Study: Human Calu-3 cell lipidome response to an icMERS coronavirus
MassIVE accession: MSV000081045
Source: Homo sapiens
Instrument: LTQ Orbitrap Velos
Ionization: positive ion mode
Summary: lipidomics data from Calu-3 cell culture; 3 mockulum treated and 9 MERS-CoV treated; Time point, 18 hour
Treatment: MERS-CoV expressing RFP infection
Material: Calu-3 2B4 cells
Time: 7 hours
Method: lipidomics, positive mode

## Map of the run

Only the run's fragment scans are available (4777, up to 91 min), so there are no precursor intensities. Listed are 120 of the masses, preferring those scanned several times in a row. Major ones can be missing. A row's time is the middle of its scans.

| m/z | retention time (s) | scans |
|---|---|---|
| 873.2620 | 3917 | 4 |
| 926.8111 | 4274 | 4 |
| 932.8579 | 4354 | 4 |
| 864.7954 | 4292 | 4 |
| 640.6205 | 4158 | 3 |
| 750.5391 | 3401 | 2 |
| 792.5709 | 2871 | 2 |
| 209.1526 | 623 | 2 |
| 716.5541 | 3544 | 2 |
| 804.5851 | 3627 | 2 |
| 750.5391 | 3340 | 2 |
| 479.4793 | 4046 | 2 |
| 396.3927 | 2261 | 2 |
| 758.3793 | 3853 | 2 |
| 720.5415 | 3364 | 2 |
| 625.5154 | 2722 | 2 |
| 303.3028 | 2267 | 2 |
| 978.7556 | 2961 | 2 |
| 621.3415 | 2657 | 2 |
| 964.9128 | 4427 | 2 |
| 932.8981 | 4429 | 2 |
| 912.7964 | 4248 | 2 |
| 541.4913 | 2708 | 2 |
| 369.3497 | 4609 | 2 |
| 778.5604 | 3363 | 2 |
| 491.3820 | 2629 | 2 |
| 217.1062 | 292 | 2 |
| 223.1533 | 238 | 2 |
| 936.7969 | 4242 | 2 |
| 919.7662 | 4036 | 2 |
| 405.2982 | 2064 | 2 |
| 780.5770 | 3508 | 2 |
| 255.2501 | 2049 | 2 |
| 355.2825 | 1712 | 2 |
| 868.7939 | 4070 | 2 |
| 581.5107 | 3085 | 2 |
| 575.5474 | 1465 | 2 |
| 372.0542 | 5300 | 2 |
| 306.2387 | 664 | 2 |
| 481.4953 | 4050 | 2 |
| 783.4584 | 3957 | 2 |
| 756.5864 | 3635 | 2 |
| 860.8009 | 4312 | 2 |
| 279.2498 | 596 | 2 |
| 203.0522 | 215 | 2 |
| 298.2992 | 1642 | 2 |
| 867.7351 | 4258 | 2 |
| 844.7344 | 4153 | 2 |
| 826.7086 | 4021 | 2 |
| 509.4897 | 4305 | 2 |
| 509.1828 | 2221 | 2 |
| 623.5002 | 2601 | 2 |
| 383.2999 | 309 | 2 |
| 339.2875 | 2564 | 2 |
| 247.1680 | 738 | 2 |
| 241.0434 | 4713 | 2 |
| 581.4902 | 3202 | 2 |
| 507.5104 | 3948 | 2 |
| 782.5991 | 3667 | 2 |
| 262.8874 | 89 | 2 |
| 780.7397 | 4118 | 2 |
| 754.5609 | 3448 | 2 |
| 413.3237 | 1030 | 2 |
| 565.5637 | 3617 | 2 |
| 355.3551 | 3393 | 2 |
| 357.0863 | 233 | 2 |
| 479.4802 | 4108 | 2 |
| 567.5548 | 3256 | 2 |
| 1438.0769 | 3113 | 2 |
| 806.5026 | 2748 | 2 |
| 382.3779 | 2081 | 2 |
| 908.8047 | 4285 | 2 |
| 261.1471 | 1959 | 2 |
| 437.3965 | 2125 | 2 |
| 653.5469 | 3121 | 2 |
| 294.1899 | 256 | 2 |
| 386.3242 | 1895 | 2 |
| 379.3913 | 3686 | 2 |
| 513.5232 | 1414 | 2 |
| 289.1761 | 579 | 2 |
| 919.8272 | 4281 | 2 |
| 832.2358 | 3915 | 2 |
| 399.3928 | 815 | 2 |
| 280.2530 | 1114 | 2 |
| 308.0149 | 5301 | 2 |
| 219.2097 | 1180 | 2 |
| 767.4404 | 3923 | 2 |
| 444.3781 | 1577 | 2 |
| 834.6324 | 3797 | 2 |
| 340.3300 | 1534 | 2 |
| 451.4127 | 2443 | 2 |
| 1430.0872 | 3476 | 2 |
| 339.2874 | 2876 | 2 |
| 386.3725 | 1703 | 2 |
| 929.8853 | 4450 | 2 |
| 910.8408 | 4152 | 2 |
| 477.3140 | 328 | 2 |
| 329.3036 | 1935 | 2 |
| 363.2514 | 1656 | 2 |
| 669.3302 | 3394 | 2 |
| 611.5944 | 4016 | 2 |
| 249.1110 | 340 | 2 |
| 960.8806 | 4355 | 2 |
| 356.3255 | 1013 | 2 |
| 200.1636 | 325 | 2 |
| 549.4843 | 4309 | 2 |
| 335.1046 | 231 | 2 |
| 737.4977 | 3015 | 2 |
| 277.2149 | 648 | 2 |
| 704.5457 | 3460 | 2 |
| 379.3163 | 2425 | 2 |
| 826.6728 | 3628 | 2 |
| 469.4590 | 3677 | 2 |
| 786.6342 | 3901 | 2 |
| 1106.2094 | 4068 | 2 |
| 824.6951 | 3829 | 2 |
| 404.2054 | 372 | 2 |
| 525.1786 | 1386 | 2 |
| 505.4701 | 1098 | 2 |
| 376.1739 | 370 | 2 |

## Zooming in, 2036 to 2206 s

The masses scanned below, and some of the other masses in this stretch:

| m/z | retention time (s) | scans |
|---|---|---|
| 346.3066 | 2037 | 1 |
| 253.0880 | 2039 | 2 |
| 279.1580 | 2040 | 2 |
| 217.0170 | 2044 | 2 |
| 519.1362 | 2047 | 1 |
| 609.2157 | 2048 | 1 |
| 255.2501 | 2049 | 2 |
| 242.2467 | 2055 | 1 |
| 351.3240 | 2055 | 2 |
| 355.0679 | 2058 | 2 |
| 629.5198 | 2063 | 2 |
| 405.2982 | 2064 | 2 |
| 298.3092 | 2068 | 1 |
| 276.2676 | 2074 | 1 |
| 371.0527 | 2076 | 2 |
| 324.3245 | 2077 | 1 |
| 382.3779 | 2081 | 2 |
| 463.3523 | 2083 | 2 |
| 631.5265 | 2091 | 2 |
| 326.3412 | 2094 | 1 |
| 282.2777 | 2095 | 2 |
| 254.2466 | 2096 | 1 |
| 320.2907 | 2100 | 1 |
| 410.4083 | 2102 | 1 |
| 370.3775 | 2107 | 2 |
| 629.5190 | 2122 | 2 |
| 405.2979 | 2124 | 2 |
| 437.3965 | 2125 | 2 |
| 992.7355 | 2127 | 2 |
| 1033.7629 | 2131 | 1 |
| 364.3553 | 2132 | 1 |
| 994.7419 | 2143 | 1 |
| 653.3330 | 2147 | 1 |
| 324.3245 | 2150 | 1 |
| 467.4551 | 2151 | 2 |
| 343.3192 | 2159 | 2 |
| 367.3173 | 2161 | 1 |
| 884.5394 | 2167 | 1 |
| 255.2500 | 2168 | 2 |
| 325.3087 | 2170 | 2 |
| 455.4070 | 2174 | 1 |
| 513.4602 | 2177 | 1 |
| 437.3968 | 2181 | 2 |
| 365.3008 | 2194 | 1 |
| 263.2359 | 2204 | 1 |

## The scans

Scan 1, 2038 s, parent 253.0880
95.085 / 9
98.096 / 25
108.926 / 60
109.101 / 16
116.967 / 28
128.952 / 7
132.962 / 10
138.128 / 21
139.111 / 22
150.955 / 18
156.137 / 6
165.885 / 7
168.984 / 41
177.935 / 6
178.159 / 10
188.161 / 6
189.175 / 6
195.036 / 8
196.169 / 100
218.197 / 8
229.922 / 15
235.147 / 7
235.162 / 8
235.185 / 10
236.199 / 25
Small ions: 139.111 C9H15O+, 109.101 C8H13+. No formula scored well. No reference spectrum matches.

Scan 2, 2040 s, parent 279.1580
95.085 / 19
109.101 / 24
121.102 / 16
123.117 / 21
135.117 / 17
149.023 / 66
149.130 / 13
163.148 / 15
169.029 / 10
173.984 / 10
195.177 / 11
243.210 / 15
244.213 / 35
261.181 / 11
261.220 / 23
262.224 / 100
C16H23O4+; most likely C16H22O4 as [M+H]+. No structure assigned.

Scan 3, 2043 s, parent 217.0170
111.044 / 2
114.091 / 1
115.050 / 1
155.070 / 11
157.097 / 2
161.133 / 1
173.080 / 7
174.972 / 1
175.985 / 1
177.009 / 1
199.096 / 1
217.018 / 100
Small ions: 111.044 C6H7O2+. No formula scored well. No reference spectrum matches.

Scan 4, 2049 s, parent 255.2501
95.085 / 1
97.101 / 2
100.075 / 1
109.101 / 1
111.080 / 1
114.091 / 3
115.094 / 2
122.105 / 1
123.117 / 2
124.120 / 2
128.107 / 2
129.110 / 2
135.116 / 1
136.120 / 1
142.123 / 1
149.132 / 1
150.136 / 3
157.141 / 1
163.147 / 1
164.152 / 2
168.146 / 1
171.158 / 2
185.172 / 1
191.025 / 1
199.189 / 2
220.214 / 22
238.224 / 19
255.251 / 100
Ion formula C16H32NO+; adduct and structure open. What was isolated is the M+1 isotope of that ion.

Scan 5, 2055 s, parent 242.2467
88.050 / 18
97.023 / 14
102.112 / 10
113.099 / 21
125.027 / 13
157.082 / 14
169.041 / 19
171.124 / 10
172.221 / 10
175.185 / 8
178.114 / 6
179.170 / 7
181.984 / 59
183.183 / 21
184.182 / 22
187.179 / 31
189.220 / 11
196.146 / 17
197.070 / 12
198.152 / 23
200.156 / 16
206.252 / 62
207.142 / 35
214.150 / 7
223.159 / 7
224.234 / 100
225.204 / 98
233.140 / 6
Ion formula probably C15H32NO+. Some main peaks are unassigned, so the spectrum may be mixed.

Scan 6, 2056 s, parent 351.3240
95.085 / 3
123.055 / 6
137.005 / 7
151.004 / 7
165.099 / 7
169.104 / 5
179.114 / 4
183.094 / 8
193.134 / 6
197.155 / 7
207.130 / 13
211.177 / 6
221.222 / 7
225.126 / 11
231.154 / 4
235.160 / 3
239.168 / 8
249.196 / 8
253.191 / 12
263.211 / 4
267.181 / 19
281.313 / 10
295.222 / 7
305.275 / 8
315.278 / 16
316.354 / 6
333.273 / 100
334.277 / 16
Ion formula C23H43O2+; adduct and structure open. A better scan would help confirm this. Some main peaks are unassigned, so the spectrum may be mixed.

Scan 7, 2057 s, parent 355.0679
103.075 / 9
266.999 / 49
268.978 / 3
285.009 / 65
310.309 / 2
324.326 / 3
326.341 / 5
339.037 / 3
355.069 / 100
Reads as siloxane background ion.

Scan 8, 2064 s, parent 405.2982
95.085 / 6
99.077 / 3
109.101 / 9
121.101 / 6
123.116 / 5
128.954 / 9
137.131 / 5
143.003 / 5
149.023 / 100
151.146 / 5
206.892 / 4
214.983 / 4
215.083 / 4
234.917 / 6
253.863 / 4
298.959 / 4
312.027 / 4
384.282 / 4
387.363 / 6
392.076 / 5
Ion formula probably C25H41O4+. Likely class: Benzene and substituted derivatives. A better scan would help confirm this.
Peak assignments: 95.085 = C7H11+; 109.101 = C8H13+; 121.101 = C9H13+; 123.116 = C9H15+; 137.131 = C10H17+; 149.023 = C8H5O3+

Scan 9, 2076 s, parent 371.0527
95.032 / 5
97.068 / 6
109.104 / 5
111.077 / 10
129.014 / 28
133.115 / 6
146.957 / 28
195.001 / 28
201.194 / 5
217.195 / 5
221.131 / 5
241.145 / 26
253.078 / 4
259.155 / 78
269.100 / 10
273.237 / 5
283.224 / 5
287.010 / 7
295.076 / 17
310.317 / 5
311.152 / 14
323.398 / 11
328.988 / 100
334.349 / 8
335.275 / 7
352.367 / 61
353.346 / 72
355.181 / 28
Reads as metal adduct ion. A better scan would help confirm this.

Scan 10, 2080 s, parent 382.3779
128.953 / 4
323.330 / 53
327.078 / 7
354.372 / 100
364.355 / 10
Ranked ion formulas (unconfirmed): C23H48N3O+, score 0.23. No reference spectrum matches.

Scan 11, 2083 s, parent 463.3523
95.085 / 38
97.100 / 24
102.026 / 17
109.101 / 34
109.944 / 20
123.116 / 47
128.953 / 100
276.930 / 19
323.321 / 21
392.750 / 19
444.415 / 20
Ion formula probably C27H47N2O4+. A better scan would help confirm this.

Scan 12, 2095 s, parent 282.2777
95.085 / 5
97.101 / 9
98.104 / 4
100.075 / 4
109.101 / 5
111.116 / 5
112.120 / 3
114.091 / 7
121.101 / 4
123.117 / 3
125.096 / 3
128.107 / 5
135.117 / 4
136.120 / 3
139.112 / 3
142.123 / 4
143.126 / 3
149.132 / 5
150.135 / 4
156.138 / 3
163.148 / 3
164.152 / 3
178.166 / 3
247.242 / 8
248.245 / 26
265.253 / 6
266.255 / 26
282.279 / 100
Ion formula C18H36NO+; adduct and structure open.
Peak assignments: 95.085 = C7H11+; 97.101 = C7H13+; 100.075 = C5H10NO+; 109.101 = C8H13+; 111.116 = C8H15+; 114.091 = C6H12NO+; 121.101 = C9H13+; 123.117 = C9H15+; 125.096 = C8H13O+; 128.107 = C7H14NO+; 135.117 = C10H15+; 139.112 = C9H15O+; 142.123 = C8H16NO+; 149.132 = C11H17+; 156.138 = C9H18NO+; 247.242 = C18H31+; 265.253 = C18H33O+; 282.279 = precursor

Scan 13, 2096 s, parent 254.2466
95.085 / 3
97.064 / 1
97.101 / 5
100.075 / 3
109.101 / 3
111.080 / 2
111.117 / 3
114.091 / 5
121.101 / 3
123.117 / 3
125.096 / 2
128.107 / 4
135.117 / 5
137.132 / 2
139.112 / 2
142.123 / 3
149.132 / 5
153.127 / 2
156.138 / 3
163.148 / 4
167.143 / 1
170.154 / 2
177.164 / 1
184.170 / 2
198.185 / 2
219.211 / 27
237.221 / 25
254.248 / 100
Tentatively the lipid FA 16:1 amide (C16H31NO, [M+H]+).
Peak assignments: 95.085 = C7H11+; 97.064 = C6H9O+; 97.101 = C7H13+; 100.075 = C5H10NO+; 109.101 = C8H13+; 111.080 = C7H11O+; 111.117 = C8H15+; 114.091 = C6H12NO+; 121.101 = C9H13+; 123.117 = C9H15+; 125.096 = C8H13O+; 128.107 = C7H14NO+; 135.117 = C10H15+; 137.132 = C10H17+; 139.112 = C9H15O+; 142.123 = C8H16NO+; 153.127 = C10H17O+; 156.138 = C9H18NO+; 167.143 = C11H19O+; 170.154 = C10H20NO+; 177.164 = C13H21+; 184.170 = C11H22NO+; 198.185 = C12H24NO+; 219.211 = C16H27+; 237.221 = C16H29O+; 254.248 = precursor

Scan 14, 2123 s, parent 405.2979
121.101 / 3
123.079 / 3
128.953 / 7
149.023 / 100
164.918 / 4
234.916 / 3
Ion formula probably C25H41O4+. Likely class: Benzene and substituted derivatives. A better scan would help confirm this.
Peak assignments: 149.023 = C8H5O3+

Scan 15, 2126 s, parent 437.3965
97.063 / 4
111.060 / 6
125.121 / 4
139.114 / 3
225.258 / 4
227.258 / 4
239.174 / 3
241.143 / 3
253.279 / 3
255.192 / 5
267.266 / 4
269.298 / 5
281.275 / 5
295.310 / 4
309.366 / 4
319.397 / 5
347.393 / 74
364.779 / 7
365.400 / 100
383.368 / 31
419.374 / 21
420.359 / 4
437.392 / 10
Ion formula probably C28H53O3+. A better scan would help confirm this.

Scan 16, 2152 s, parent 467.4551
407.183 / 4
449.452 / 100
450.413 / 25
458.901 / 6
Ion formula probably C29H59N2O2+. A better scan would help confirm this. Some main peaks are unassigned, so the spectrum may be mixed.

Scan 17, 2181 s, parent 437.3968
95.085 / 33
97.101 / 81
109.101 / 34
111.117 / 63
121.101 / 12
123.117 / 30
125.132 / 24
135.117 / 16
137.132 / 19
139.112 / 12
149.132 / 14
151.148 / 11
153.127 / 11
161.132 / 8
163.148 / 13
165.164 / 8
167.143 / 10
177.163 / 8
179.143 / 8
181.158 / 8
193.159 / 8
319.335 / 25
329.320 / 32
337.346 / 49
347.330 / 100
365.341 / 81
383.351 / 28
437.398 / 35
Ion formula probably C28H53O3+.
Peak assignments: 95.085 = C7H11+; 97.101 = C7H13+; 109.101 = C8H13+; 111.117 = C8H15+; 121.101 = C9H13+; 123.117 = C9H15+; 125.132 = C9H17+; 135.117 = C10H15+; 137.132 = C10H17+; 139.112 = C9H15O+; 149.132 = C11H17+; 151.148 = C11H19+; 153.127 = C10H17O+; 161.132 = C12H17+; 163.148 = C12H19+; 165.164 = C12H21+; 167.143 = C11H19O+; 177.163 = C13H21+; 179.143 = C12H19O+; 181.158 = C12H21O+; 193.159 = C13H21O+; 319.335 = C23H43+; 337.346 = C23H45O+; 347.330 = C24H43O+; 365.341 = C24H45O2+; 383.351 = C24H47O3+; 437.398 = precursor

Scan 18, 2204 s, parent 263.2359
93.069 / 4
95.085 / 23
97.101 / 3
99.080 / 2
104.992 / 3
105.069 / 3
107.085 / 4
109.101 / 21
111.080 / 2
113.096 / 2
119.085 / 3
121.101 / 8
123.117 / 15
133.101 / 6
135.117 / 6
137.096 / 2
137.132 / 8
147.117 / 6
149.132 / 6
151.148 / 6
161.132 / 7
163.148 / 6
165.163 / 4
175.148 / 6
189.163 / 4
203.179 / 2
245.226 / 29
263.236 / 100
Ion formula C18H31O+; adduct and structure open. Likely class: Fatty Acyls.
Peak assignments: 93.069 = C7H9+; 95.085 = C7H11+; 97.101 = C7H13+; 99.080 = C6H11O+; 105.069 = C8H9+; 107.085 = C8H11+; 109.101 = C8H13+; 111.080 = C7H11O+; 113.096 = C7H13O+; 119.085 = C9H11+; 121.101 = C9H13+; 123.117 = C9H15+; 133.101 = C10H13+; 135.117 = C10H15+; 137.096 = C9H13O+; 137.132 = C10H17+; 147.117 = C11H15+; 149.132 = C11H17+; 151.148 = C11H19+; 161.132 = C12H17+; 163.148 = C12H19+; 165.163 = C12H21+; 175.148 = C13H19+; 189.163 = C14H21+; 203.179 = C15H23+; 245.226 = C18H29+; 263.236 = precursor

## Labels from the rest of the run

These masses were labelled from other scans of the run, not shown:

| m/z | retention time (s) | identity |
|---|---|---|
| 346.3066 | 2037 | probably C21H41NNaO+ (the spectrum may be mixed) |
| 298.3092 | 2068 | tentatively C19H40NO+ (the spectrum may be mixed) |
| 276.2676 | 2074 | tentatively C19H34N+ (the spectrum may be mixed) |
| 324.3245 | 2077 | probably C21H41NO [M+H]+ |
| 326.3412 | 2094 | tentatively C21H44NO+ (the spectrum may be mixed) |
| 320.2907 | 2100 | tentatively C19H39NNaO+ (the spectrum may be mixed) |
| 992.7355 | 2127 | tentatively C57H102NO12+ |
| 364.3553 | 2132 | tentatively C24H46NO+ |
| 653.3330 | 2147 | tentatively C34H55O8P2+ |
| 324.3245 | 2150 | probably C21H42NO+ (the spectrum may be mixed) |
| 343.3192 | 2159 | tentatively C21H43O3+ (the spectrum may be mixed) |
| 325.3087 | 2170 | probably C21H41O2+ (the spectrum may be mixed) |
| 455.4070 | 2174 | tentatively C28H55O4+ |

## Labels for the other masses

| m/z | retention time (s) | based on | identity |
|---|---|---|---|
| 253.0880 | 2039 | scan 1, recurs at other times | no label (perhaps background, or a peak's tail) |
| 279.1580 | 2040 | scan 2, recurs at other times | probably C16H22O4 [M+H]+ (perhaps background, or a peak's tail) |
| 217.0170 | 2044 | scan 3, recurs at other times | no label (perhaps background, or a peak's tail) |
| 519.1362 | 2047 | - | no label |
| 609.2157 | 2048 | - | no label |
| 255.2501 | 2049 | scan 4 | perhaps an isotope peak of C16H32NO+ |
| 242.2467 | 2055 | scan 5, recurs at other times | tentatively C15H32NO+ (the spectrum may be mixed) (perhaps background, or a peak's tail) |
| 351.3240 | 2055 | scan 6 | probably C23H43O2+ (the spectrum may be mixed) |
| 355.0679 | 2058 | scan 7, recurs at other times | probably a siloxane background ion (perhaps background, or a peak's tail) |
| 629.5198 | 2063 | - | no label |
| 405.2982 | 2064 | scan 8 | tentatively C25H41O4+ |
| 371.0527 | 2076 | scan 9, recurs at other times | probably a metal adduct ion (perhaps background, or a peak's tail) |
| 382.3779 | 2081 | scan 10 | no label |
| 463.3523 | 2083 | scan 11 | tentatively C27H47N2O4+ |
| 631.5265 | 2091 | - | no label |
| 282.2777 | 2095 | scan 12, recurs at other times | C18H36NO+ (perhaps background, or a peak's tail) |
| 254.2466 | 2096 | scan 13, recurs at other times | tentatively FA 16:1 amide, C16H31NO [M+H]+ (perhaps background, or a peak's tail) |
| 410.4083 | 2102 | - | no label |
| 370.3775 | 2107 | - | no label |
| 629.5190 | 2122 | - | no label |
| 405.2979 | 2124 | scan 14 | tentatively C25H41O4+ |
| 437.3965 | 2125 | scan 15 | tentatively C28H53O3+ |
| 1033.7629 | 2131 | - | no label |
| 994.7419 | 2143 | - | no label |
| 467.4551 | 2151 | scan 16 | tentatively C29H59N2O2+ (the spectrum may be mixed) |
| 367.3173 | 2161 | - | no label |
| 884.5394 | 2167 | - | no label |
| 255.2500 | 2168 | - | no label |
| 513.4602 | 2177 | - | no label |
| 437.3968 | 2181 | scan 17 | tentatively C28H53O3+ |
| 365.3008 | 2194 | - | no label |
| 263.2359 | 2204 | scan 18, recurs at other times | C18H31O+ (perhaps background, or a peak's tail) |